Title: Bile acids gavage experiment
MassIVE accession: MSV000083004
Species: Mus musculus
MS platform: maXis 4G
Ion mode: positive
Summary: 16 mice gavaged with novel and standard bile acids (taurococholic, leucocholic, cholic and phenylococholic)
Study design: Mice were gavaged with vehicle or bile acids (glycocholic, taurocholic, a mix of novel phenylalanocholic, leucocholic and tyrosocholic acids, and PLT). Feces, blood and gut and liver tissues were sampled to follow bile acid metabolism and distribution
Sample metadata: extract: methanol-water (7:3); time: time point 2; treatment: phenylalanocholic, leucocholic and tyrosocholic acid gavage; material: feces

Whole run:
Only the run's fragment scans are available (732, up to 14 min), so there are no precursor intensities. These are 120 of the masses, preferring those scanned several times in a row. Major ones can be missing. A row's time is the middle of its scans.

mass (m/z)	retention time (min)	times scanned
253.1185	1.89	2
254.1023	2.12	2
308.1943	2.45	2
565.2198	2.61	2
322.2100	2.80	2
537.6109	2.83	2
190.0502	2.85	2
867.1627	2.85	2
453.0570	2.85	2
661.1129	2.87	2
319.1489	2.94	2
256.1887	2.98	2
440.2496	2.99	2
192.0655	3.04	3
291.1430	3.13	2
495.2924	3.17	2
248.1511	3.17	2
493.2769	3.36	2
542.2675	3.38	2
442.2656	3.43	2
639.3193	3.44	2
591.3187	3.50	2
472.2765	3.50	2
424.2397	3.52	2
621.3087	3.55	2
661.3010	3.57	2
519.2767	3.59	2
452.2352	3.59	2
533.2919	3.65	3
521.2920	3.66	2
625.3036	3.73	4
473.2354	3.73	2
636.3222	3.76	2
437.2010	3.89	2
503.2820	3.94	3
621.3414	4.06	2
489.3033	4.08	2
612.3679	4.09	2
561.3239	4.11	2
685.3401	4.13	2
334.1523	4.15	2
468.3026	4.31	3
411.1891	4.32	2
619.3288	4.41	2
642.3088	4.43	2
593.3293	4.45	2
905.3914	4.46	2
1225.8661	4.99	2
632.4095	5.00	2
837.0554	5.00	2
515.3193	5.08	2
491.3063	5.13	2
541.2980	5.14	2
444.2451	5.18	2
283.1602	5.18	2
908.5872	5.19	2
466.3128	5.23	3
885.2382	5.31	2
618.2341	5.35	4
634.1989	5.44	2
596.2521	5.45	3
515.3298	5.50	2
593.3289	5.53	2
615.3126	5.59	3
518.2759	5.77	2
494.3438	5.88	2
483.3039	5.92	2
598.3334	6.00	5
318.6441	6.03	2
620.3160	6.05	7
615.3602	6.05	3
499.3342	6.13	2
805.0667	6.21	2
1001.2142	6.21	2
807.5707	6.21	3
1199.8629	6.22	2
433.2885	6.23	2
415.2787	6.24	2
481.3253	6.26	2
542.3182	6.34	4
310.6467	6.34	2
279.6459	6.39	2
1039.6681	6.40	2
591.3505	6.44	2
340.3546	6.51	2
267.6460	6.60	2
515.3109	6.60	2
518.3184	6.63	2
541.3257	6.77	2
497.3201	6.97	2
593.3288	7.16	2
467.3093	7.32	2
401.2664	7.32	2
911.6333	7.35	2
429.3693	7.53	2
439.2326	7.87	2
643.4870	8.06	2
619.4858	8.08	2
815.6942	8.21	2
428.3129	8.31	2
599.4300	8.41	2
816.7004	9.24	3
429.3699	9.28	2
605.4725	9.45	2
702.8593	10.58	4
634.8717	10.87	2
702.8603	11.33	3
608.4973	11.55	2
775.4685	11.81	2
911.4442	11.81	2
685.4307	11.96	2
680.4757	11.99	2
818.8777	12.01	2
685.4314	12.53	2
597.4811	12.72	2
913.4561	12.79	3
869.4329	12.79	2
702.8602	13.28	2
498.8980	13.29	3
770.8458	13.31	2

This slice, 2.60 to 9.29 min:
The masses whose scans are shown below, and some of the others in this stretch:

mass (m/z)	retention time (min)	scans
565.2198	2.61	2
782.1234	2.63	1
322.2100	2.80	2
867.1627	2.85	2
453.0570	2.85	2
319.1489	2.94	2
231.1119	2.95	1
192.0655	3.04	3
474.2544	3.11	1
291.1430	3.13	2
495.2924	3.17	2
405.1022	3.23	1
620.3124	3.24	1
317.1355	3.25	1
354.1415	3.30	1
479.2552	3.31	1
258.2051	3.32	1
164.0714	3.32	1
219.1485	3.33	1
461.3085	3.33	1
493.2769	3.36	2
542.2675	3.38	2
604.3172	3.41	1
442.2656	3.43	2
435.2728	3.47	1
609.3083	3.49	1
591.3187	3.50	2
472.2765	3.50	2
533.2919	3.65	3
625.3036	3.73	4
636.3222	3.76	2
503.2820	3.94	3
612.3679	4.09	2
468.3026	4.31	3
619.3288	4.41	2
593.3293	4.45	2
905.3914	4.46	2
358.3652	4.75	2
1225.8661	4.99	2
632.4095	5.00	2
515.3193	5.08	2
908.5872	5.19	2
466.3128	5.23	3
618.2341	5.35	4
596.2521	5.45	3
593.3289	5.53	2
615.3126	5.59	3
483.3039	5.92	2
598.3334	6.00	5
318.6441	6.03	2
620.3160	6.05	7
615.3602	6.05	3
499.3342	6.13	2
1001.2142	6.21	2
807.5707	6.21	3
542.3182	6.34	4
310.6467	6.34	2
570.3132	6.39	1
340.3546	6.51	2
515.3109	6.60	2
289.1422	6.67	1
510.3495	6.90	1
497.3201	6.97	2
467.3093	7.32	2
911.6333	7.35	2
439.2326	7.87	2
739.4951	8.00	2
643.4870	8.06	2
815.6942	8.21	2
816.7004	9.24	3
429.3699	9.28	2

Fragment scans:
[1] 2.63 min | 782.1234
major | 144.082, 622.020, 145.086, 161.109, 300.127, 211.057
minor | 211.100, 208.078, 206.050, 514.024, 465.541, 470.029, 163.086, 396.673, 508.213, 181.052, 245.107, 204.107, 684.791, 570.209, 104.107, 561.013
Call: Fragments with one fitting formula: 144.082 C10H10N+, 104.107 C5H14NO+.

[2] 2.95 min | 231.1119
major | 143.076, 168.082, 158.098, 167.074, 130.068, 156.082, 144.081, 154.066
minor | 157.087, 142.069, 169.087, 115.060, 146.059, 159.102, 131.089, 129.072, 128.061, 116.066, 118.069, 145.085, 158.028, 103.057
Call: C13H14N2O2, seen as [M+H]+. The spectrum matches Tetrahydroharman-3-carboxylic acid, CC1NC(C(=O)O)Cc2c1[nH]c1ccccc21 (MSI level 2). Belongs to Alkaloids and derivatives / Harmala alkaloids.

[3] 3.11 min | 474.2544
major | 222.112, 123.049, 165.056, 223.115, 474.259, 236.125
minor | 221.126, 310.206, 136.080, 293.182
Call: Fragment formulas: 236.125 C8H18N3O5+, 222.112 C12H16NO3+. Likely Di-dihydrocaffeoyl spermidine, O=C(CCc1ccc(O)c(O)c1)NCCCCNCCCNC(=O)CCc1ccc(O)c(O)c1 (C25H35N3O6, [M+H]+). Class: Phenols.
Ranked candidates for C25H35N3O6 [M+H]+:
  77% Di-dihydrocaffeoyl spermidine, O=C(CCc1ccc(O)c(O)c1)NCCCCNCCCNC(=O)CCc1ccc(O)c(O)c1
  6% NCCCCN(CCCNC(=O)CCc1ccc(O)c(O)c1)C(=O)CCc1ccc(O)c(O)c1
  3% NCCCNCCCCN(C(=O)CCc1ccc(O)c(O)c1)C(=O)CCc1ccc(O)c(O)c1
  3% NCCCN(CCCCNC(=O)CCc1ccc(O)c(O)c1)C(=O)CCc1ccc(O)c(O)c1
  11% other

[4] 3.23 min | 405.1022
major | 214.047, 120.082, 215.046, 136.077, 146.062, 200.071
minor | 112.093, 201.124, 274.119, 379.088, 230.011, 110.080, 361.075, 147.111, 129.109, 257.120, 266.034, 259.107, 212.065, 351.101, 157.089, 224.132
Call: Fragments with one fitting formula: 136.077 C8H10NO+, 120.082 C8H10N+. Commonly read as 136.077 (tyrosine immonium), 120.082 (phenylalanine immonium), though other structures fit.

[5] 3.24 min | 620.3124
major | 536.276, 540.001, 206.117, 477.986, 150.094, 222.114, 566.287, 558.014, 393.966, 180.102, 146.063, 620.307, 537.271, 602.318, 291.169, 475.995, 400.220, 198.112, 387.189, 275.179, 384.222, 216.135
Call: Neutral losses: 3 H2O to 566.287. Tentative composition C25H50NO16+. The call may need more than this one scan. Much of the strong signal is not assigned to this ion.

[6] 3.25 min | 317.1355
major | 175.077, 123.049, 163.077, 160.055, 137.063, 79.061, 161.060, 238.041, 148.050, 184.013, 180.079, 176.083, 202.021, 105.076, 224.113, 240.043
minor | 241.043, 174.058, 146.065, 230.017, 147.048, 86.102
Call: Fragments: 175.077 C11H11O2+, 163.077 C10H11O2+. C18H21O5+; most likely C18H20O5 as [M+H]+. No structure assigned.

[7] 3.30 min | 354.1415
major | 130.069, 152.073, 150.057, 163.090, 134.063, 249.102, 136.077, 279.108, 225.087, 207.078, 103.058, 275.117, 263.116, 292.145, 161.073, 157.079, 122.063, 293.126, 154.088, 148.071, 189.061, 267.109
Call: Fragments with one fitting formula: 136.077 C8H10NO+. Commonly read as 136.077 (tyrosine immonium), though other structures fit.

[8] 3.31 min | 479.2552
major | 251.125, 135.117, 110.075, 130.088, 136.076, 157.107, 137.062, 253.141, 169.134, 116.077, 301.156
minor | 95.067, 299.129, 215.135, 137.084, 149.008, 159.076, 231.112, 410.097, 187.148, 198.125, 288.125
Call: Fragments with one fitting formula: 135.117 C10H15+, 130.088 C6H12NO2+.

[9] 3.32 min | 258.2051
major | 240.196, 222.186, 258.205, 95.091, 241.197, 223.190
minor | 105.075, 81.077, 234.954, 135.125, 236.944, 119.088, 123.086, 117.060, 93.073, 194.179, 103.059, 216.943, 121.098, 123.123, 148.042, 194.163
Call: Neutral losses: H2O to 240.196, 2 H2O to 222.186. Composition C14H28NO3+; not identified further. A better scan would help confirm this.

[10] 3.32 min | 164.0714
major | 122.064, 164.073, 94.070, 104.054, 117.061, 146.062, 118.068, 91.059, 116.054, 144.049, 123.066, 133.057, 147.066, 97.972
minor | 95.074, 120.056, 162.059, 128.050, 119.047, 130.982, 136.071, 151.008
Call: Neutral losses: H2O to 146.062, CH2O2 to 118.068.

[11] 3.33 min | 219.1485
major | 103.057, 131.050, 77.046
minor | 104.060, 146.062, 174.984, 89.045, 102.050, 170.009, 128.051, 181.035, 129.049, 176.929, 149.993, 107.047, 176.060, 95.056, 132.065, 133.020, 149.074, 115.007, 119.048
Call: Tentative composition C13H19N2O+. The call may need more than this one scan. Much of the strong signal is not assigned to this ion.

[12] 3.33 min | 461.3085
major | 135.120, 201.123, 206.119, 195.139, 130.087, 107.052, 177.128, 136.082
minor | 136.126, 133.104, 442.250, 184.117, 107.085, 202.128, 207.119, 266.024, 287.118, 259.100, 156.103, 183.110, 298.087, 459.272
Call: Fragments with one fitting formula: 156.103 C8H14NO2+, 130.087 C6H12NO2+.

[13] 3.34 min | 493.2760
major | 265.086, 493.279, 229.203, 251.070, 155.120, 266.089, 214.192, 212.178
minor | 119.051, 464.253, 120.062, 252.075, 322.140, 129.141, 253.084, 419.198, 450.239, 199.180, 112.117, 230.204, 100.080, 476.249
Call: Assigned ions: 464.253 C27H34N3O4+, 419.198 C25H27N2O4+, 265.086 C17H13O3+, 251.070 C16H11O3+, 229.203 C11H25N4O+, 214.192 C11H24N3O+. [M+H]+ of C28H36N4O4; a weak lead is O=C1C2c3cc(ccc3OC2c2ccc(O)cc2)C2CC(O)=NCCCN1CCCCNCCCN2 or something close to it.
Ranked candidates for C28H36N4O4 [M+H]+:
  35% O=C1C2c3cc(ccc3OC2c2ccc(O)cc2)C2CC(O)=NCCCN1CCCCNCCCN2
  12% O=C1CC2NCCCNCCCCN(CCCN1)C(=O)C=Cc1ccc(O)c(c1)Oc1ccc2cc1
  11% O=C1CC2NCCCNCCCCN(CCCN1)C(=O)C1c3c(cccc32)OC1c1ccc(O)cc1
  6% O=C1CC2NCCCCNCCCN(CCCN1)C(=O)C1c3cc2ccc3OC1c1ccc(O)cc1
  36% other

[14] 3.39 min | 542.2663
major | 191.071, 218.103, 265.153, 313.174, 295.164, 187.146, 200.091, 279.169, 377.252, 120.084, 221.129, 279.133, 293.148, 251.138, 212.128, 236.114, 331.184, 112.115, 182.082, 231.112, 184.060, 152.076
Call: C25H40N3O10+; most likely C25H39N3O10 as [M+H]+. No structure assigned.
Ranked candidates for C25H39N3O10 [M+H]+:
  11% CC(C)CC(NC(=O)C(NCC(=O)C(O)C(O)C(O)CO)C(C)O)C(=O)NC(Cc1ccccc1)C(=O)O (in silico)
  7% CCC(C)C(NC(=O)C(NCC(=O)C(O)C(O)C(O)CO)C(C)O)C(=O)NC(Cc1ccccc1)C(=O)O (in silico)
  82% other

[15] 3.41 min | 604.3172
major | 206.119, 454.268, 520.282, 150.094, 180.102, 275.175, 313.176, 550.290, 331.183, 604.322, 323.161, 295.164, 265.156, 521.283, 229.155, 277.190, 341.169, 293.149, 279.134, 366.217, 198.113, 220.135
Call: Neutral losses: 3 H2O to 550.290.

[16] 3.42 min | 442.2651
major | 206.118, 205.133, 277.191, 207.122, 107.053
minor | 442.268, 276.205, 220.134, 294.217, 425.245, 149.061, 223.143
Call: Assigned product ions: 206.118 C12H16NO2+, 205.133 C12H17N2O+. C25H36N3O4+; most likely C25H35N3O4 as [M+H]+. No structure assigned. Class: Phenols.
Ranked candidates for C25H35N3O4 [M+H]+:
  11% NCCCCN(CCCNC(=O)CCc1ccc(O)cc1)C(=O)CCc1ccc(O)cc1 (in silico)
  5% O=C(CCc1ccc(O)cc1)NCCCCNCCCNC(=O)CCc1ccc(O)cc1 (in silico)
  84% other

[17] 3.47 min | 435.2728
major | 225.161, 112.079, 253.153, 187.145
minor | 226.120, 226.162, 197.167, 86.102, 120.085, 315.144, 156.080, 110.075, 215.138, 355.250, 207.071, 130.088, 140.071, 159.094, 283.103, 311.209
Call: Tentative composition C26H35N4O2+.

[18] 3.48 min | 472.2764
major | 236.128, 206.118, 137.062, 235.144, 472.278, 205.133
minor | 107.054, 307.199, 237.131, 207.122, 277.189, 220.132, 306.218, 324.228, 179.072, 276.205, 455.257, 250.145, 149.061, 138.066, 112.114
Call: Tentative composition C26H38N3O5+.
Ranked candidates for C26H37N3O5 [M+H]+:
  7% COc1cc(CCC(=O)NCCCN(CCCCN)C(=O)CCc2ccc(O)cc2)ccc1O (in silico)
  3% COc1cc(CCC(=O)NCCCCNCCCNC(=O)CCc2ccc(O)cc2)ccc1O (in silico)
  90% other

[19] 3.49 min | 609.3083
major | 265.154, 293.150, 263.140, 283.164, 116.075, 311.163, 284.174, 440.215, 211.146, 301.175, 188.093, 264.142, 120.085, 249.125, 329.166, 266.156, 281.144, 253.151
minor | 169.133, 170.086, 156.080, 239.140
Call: Tentative composition C29H45N4O10+.

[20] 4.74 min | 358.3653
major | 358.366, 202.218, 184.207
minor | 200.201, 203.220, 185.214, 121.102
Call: Assigned ions: 202.218 C12H28NO+, 200.201 C12H26NO+, 184.207 C12H26N+. Composition C22H48NO2+; not identified further.
Ranked candidates for C22H48NO2 [M]+:
  12% C[N+](C)(CCCCCCCCCCO)CCCCCCCCCCO (in silico)
  4% CCCCCCCCC(O)C[N+](C)(C)CC(O)CCCCCCCC (in silico)
  84% other

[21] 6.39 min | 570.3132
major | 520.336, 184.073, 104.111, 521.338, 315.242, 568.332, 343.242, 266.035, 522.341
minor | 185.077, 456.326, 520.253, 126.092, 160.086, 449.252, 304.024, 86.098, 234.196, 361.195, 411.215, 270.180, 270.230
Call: Fragments with one fitting formula: 126.092 C7H12NO+, 86.098 C5H12N+.

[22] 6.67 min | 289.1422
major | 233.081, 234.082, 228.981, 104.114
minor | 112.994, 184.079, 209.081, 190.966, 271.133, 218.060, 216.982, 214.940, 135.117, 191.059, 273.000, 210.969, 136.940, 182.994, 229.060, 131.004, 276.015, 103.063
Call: Composition C17H21O4+; not identified further.

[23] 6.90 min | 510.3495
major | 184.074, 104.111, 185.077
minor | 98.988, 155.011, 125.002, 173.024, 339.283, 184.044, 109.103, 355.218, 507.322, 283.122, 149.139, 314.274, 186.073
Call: Tentative composition C25H53NO7P+.

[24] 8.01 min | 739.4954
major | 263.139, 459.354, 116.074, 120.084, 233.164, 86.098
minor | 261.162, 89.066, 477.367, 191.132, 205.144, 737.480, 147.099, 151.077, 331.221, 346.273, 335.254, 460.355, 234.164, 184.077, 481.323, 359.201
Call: Assigned product ions: 459.354 C23H47N4O5+, 331.221 C16H31N2O5+, 263.139 C14H19N2O3+, 261.162 C15H21N2O2+, 233.164 C14H21N2O+, 151.077 C9H11O2+. C42H67N4O7+; most likely C42H66N4O7 as [M+H]+. No structure assigned. Class: Carboxylic acids and derivatives.

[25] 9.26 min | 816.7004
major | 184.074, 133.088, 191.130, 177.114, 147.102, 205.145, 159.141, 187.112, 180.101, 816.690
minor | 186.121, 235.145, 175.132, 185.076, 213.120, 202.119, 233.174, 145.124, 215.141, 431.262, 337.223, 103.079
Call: Tentatively the lipid SM 42:1;O2 (C47H95N2O6P, [M+H]+). What was isolated is the M+1 isotope of that ion.

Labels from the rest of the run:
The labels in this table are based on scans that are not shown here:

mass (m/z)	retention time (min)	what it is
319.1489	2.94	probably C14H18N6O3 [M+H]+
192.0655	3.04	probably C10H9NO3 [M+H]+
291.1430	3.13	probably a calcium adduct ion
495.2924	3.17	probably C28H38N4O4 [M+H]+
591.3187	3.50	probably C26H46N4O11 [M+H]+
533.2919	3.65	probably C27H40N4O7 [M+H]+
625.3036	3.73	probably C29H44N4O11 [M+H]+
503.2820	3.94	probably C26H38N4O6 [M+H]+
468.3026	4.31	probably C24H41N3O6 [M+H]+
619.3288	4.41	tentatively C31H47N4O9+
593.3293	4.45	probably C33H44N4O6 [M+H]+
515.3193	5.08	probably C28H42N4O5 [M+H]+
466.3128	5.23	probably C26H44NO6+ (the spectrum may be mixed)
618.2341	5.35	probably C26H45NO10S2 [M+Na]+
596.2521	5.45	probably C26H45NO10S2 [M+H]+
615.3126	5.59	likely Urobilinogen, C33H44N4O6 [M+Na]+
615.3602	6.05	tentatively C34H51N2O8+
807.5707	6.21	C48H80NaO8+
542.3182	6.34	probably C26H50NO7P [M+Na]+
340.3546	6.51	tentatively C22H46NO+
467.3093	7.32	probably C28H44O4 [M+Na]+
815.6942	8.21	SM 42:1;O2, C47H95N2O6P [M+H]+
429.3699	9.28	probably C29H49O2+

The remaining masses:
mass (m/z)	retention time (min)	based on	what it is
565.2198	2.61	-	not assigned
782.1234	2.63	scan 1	not assigned
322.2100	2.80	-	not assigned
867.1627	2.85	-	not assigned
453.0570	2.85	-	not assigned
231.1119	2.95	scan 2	putatively Tetrahydroharman-3-carboxylic acid, C13H14N2O2 [M+H]+
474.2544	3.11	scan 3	likely Di-dihydrocaffeoyl spermidine, C25H35N3O6 [M+H]+
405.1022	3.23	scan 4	not assigned
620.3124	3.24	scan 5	tentatively C25H50NO16+ (the spectrum may be mixed)
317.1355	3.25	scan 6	probably C18H20O5 [M+H]+
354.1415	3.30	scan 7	not assigned
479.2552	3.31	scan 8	not assigned
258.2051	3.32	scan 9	probably C14H28NO3+
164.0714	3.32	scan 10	not assigned
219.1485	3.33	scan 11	tentatively C13H19N2O+ (the spectrum may be mixed)
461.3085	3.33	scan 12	not assigned
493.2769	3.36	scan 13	tentatively O=C1C2c3cc(ccc3OC2c2ccc(O)cc2)C2CC(O)=NCCCN1CCCCNCCCN2 or an isomer, C28H36N4O4 [M+H]+
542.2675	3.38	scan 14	probably C25H39N3O10 [M+H]+
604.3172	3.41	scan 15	not assigned
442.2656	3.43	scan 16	probably C25H35N3O4 [M+H]+
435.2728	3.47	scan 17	tentatively C26H35N4O2+
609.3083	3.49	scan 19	tentatively C29H45N4O10+
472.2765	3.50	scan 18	tentatively C26H38N3O5+
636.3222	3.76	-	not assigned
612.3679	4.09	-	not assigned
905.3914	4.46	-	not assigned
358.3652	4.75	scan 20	C22H48NO2+
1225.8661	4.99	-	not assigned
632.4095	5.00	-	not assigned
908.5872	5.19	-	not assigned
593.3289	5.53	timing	probably [M+H]+ of the molecule that gives 615.3126 (likely Urobilinogen)
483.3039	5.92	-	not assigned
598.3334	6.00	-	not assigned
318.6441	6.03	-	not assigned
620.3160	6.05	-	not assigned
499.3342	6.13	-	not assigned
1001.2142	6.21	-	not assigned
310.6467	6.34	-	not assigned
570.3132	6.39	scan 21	not assigned
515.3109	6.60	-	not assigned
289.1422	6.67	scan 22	C17H21O4+
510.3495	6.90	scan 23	tentatively C25H53NO7P+
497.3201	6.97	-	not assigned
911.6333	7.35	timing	probably [2M+Na]+ of the molecule that gives 467.3093 (C28H44O4)
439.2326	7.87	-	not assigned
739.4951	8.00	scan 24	probably C42H66N4O7 [M+H]+
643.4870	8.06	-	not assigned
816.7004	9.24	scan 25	perhaps an isotope peak of C47H96N2O6P+

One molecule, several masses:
- At 5.59 min, 2 masses probably come from one molecule, likely Urobilinogen (C33H44N4O6): 615.3126 [M+Na]+ and 593.3289 [M+H]+.
- At 7.32 min, 2 masses probably come from one molecule, C28H44O4: 467.3093 [M+Na]+ and 911.6333 [2M+Na]+.